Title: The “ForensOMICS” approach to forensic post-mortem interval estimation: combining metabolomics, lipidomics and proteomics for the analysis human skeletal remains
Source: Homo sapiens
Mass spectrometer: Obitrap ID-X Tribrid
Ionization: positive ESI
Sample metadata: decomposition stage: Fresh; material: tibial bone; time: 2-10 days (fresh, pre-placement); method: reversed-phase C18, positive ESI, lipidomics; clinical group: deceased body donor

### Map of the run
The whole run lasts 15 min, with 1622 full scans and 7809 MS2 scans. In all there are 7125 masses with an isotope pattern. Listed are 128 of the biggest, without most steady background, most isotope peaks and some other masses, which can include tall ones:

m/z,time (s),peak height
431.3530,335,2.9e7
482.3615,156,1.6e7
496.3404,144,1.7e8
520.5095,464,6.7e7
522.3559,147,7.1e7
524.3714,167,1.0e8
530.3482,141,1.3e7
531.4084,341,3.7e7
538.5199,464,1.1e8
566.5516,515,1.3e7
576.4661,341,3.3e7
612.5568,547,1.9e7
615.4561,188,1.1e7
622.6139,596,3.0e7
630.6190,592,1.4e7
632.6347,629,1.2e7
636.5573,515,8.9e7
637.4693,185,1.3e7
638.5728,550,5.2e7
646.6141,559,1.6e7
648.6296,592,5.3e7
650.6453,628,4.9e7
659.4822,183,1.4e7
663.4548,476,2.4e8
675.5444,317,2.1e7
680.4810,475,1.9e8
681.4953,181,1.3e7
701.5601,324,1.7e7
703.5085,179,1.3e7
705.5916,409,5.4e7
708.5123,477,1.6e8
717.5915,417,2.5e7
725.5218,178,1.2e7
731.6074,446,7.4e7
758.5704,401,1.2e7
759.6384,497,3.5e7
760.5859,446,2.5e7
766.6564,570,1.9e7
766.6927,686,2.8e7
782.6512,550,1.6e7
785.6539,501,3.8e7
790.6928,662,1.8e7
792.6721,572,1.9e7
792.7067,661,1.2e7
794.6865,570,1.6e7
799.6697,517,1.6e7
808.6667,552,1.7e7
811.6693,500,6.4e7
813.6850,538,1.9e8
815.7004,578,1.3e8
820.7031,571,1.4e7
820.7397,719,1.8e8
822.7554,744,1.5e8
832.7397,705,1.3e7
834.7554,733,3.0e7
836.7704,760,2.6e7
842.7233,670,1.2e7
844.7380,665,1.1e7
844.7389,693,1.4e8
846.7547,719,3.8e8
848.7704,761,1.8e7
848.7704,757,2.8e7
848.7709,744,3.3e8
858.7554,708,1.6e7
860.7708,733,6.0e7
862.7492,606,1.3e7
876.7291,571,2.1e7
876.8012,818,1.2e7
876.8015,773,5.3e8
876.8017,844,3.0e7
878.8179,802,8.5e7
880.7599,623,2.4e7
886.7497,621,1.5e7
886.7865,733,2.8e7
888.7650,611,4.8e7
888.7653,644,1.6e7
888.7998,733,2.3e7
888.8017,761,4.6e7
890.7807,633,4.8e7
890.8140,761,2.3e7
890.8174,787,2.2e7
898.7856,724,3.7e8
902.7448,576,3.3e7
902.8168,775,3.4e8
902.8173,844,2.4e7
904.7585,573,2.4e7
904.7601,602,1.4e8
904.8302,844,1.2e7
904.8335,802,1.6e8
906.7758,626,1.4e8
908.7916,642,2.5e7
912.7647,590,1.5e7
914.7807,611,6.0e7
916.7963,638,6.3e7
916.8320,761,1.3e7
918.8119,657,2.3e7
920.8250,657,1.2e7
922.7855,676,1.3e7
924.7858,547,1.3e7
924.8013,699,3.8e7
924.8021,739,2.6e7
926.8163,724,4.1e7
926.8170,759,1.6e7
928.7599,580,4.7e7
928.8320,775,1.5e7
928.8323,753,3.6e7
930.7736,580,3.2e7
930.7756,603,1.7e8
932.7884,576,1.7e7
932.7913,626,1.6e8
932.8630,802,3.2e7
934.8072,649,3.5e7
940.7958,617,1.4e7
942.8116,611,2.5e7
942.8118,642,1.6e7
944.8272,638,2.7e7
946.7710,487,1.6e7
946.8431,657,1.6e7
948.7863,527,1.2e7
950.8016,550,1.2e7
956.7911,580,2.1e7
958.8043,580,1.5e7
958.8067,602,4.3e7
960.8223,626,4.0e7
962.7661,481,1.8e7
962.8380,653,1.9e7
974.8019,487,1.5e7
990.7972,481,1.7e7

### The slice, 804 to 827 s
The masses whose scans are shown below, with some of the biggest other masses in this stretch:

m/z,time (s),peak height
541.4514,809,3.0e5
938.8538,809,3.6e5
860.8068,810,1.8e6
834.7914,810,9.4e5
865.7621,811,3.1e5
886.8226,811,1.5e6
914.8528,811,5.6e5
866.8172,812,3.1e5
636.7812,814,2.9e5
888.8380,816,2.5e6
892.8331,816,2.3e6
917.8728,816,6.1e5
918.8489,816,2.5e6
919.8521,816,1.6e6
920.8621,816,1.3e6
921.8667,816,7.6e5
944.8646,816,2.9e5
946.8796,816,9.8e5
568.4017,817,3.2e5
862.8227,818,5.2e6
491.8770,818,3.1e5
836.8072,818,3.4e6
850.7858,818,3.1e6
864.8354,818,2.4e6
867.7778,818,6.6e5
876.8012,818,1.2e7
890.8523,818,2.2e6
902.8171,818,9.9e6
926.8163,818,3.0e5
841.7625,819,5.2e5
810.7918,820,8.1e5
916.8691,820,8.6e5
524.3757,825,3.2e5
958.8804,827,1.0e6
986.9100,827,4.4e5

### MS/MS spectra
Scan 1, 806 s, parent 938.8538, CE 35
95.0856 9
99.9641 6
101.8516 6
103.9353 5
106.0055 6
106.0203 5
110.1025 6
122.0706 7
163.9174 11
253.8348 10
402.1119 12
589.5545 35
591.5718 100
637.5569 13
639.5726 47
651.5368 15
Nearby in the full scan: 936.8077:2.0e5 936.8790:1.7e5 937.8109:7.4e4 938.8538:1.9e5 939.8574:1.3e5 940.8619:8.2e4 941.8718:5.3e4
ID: Best ion formula, uncertain: C61H112NO5+.
Annotated peaks:
  95.0856 = C7H11+
  589.5545 = C39H73O3+
  591.5718 = C39H75O3+
  637.5569 = C43H73O3+
  639.5726 = C43H75O3+

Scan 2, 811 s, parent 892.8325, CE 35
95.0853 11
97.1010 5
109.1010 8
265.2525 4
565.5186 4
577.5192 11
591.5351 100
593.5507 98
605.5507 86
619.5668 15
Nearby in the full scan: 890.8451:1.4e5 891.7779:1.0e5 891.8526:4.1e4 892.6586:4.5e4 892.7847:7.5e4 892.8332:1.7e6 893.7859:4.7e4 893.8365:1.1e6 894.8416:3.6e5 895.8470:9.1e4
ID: [M+NH4]+ of TG 53:1, C56H106O6 (rule-based lipid annotation).
Annotated peaks:
  95.0853 = C7H11+
  97.1010 = C7H13+
  109.1010 = C8H13+
  265.2525 = C18H33O+
  565.5186 = C36H69O4+
  577.5192 = C37H69O4+
  591.5351 = C38H71O4+
  593.5507 = C38H73O4+
  605.5507 = C39H73O4+
  619.5668 = C40H75O4+

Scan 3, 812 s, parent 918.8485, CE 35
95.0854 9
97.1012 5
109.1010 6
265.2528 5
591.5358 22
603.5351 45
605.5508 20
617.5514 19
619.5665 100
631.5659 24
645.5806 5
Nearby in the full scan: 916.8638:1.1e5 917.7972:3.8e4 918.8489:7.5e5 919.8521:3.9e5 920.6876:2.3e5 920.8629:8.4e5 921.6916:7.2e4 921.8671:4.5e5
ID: [M+NH4]+ of TG 55:2, C58H108O6 (rule-based lipid annotation).
Annotated peaks:
  95.0854 = C7H11+
  97.1012 = C7H13+
  109.1010 = C8H13+
  265.2528 = C18H33O+
  591.5358 = C38H71O4+
  603.5351 = C39H71O4+
  605.5508 = C39H73O4+
  617.5514 = C40H73O4+
  619.5665 = C40H75O4+
  631.5659 = C41H75O4+
  645.5806 = C42H77O4+

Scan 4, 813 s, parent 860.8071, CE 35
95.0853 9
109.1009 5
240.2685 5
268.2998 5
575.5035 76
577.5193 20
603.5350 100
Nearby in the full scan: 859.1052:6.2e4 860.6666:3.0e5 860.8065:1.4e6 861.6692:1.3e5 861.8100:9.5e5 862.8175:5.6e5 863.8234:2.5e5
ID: C55H106NO5+; most likely C55H102O5 as [M+NH4]+. No structure assigned. Class: Glycerolipids.
Annotated peaks:
  95.0853 = C7H11+
  109.1009 = C8H13+
  240.2685 = C16H34N+
  268.2998 = C18H38N+
  575.5035 = C37H67O4+
  577.5193 = C37H69O4+
  603.5350 = C39H71O4+

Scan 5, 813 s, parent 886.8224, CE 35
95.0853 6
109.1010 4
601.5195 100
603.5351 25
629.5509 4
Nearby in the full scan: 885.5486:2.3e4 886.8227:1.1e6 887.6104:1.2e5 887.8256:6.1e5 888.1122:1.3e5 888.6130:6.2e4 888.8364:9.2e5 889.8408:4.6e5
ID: C57H108NO5+; most likely C57H104O5 as [M+NH4]+. No structure assigned. Class: Glycerolipids.
Annotated peaks:
  95.0853 = C7H11+
  109.1010 = C8H13+
  601.5195 = C39H69O4+
  603.5351 = C39H71O4+
  629.5509 = C41H73O4+

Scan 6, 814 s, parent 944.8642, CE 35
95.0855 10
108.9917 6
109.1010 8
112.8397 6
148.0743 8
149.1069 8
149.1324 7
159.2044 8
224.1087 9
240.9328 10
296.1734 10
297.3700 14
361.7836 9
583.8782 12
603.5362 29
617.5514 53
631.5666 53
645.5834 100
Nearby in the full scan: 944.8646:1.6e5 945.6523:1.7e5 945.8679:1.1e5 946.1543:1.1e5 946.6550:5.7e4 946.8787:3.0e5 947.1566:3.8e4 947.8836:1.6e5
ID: Lipid: TG 57:3 (C60H110O6, [M+NH4]+).
Annotated peaks:
  95.0855 = C7H11+
  109.1010 = C8H13+
  149.1324 = C11H17+
  603.5362 = C39H71O4+
  617.5514 = C40H73O4+
  631.5666 = C41H75O4+
  645.5834 = C42H77O4+

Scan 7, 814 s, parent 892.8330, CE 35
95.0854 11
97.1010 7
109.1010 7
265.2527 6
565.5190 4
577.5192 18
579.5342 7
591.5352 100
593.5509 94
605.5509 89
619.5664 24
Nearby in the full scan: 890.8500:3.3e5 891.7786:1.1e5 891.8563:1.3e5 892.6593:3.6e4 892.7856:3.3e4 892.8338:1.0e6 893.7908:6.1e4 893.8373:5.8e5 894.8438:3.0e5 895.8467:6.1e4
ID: Lipid: TG 53:1 (C56H106O6, [M+NH4]+).
Annotated peaks:
  95.0854 = C7H11+
  97.1010 = C7H13+
  109.1010 = C8H13+
  265.2527 = C18H33O+
  565.5190 = C36H69O4+
  577.5192 = C37H69O4+
  579.5342 = C37H71O4+
  591.5352 = C38H71O4+
  593.5509 = C38H73O4+
  605.5509 = C39H73O4+
  619.5664 = C40H75O4+

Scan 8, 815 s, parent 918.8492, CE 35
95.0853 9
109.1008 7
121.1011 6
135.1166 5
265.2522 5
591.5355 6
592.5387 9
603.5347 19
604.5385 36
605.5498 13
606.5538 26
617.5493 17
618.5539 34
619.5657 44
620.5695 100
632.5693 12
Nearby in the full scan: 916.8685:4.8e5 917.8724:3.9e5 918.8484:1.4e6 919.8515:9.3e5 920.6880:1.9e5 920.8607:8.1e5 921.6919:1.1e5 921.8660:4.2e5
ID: Lipid: TG 55:2 (C58H108O6, [M+NH4]+). Sum composition; the individual chains are not resolved.
Annotated peaks:
  95.0853 = C7H11+
  109.1008 = C8H13+
  121.1011 = C9H13+
  135.1166 = C10H15+
  265.2522 = C18H33O+
  591.5355 = C38H71O4+
  603.5347 = C39H71O4+
  605.5498 = C39H73O4+
  617.5493 = C40H73O4+
  619.5657 = C40H75O4+

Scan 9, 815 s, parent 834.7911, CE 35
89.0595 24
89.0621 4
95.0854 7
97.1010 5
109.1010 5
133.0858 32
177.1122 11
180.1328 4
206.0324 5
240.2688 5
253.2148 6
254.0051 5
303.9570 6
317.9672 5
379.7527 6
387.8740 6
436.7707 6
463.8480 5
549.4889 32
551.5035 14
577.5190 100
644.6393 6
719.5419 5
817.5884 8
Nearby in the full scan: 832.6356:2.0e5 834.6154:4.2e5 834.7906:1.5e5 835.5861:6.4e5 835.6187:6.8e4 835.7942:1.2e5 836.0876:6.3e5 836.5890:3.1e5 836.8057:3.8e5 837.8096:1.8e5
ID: C53H104NO5+; most likely C53H100O5 as [M+NH4]+. No structure assigned. Class: Glycerolipids.
Annotated peaks:
  95.0854 = C7H11+
  97.1010 = C7H13+
  109.1010 = C8H13+
  240.2688 = C16H34N+
  549.4889 = C35H65O4+
  551.5035 = C35H67O4+
  577.5190 = C37H69O4+

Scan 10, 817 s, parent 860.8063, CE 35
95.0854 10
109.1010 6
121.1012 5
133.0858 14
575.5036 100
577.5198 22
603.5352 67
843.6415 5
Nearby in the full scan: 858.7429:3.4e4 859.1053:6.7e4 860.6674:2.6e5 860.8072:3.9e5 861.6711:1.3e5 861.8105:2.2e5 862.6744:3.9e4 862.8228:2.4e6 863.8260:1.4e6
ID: C55H106NO5+; most likely C55H102O5 as [M+NH4]+. No structure assigned. Class: Glycerolipids.
Annotated peaks:
  95.0854 = C7H11+
  109.1010 = C8H13+
  121.1012 = C9H13+
  575.5036 = C37H67O4+
  577.5198 = C37H69O4+
  603.5352 = C39H71O4+

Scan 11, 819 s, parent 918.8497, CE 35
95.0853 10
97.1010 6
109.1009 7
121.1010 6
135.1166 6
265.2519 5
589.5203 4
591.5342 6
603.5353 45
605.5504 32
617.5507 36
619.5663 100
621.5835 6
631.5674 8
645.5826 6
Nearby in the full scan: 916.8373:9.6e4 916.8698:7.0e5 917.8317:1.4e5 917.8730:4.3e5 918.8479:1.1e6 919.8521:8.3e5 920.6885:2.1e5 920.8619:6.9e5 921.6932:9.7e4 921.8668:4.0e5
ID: triacylglycerol; TG 55:2; C58H108O6; [M+NH4]+. Sum composition; the individual chains are not resolved.
Annotated peaks:
  95.0853 = C7H11+
  97.1010 = C7H13+
  109.1009 = C8H13+
  121.1010 = C9H13+
  135.1166 = C10H15+
  265.2519 = C18H33O+
  589.5203 = C38H69O4+
  591.5342 = C38H71O4+
  603.5353 = C39H71O4+
  605.5504 = C39H73O4+
  617.5507 = C40H73O4+
  619.5663 = C40H75O4+
  621.5835 = C40H77O4+
  631.5674 = C41H75O4+
  645.5826 = C42H77O4+

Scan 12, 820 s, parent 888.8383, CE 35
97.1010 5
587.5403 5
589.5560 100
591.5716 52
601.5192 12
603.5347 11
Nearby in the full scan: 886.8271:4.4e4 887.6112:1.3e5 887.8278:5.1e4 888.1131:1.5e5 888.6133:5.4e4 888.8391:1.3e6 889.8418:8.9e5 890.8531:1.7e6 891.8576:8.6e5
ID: Best ion formula, uncertain: C57H110NO5+.
Annotated peaks:
  97.1010 = C7H13+
  587.5403 = C39H71O3+
  589.5560 = C39H73O3+
  591.5716 = C39H75O3+
  603.5347 = C39H71O4+

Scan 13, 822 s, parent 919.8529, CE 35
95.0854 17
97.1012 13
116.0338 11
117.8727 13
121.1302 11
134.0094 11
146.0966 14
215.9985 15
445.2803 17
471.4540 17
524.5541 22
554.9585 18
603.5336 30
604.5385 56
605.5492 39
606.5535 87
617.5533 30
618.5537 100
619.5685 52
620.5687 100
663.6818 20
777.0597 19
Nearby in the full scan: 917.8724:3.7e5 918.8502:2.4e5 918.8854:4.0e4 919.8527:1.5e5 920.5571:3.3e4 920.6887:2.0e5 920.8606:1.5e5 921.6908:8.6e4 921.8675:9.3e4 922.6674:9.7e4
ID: Ion formula C58H112NO6+; adduct and structure open. What was isolated is the M+1 isotope of that ion.

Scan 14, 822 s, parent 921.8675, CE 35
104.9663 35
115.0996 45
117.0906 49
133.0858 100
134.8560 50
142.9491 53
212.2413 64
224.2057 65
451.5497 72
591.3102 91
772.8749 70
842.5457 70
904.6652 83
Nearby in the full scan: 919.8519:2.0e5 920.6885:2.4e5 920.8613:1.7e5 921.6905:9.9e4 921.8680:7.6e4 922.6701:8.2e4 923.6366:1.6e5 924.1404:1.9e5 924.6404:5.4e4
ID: Best ion formula, uncertain: C58H114NO6+. What was isolated is the M+1 isotope of that ion. The spectrum may be mixed.

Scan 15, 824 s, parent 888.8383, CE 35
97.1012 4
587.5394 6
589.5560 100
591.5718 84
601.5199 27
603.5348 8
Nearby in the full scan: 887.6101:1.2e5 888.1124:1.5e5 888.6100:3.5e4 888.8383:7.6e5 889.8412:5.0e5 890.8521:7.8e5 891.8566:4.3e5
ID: Best ion formula, uncertain: C57H110NO5+.
Annotated peaks:
  97.1012 = C7H13+
  587.5394 = C39H71O3+
  589.5560 = C39H73O3+
  591.5718 = C39H75O3+
  603.5348 = C39H71O4+

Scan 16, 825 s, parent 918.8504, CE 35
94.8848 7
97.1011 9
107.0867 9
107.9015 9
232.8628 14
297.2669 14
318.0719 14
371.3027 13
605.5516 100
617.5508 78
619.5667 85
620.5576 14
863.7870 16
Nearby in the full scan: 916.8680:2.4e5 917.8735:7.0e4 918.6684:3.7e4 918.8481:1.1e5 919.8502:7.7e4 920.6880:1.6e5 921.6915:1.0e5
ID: Lipid: TG 55:2 (C58H108O6, [M+NH4]+).
Annotated peaks:
  97.1011 = C7H13+
  605.5516 = C39H73O4+
  617.5508 = C40H73O4+
  619.5667 = C40H75O4+

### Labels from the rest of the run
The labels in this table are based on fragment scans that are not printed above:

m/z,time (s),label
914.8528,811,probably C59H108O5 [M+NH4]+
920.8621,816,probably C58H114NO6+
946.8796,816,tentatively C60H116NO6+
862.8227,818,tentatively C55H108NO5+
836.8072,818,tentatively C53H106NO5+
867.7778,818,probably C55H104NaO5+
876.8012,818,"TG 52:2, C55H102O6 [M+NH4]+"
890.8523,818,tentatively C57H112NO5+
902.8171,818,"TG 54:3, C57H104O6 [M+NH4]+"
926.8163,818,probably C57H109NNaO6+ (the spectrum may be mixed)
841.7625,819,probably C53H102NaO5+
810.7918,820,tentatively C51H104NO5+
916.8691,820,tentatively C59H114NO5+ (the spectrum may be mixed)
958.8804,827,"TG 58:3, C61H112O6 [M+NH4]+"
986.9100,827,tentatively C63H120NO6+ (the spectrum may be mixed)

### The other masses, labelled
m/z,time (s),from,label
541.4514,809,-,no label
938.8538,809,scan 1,tentatively C61H112NO5+
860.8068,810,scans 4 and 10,probably C55H102O5 [M+NH4]+
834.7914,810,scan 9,probably C53H100O5 [M+NH4]+
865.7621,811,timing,probably [M+Na]+ of the molecule that gives 860.8068 (C55H102O5)
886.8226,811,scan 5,probably C57H104O5 [M+NH4]+
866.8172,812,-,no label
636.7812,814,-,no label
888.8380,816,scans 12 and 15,tentatively C57H110NO5+
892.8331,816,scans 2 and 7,"TG 53:1, C56H106O6 [M+NH4]+"
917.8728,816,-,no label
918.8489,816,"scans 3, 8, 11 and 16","TG 55:2, C58H108O6 [M+NH4]+"
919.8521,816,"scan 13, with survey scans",probably an isotope peak of 918.8489
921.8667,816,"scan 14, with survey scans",probably an isotope peak of 920.8621
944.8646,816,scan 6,"TG 57:3, C60H110O6 [M+NH4]+"
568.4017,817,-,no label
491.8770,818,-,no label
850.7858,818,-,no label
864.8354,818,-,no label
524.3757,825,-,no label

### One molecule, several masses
- At 810 s, 2 masses probably come from one molecule, C55H102O5: 860.8068 [M+NH4]+ and 865.7621 [M+Na]+.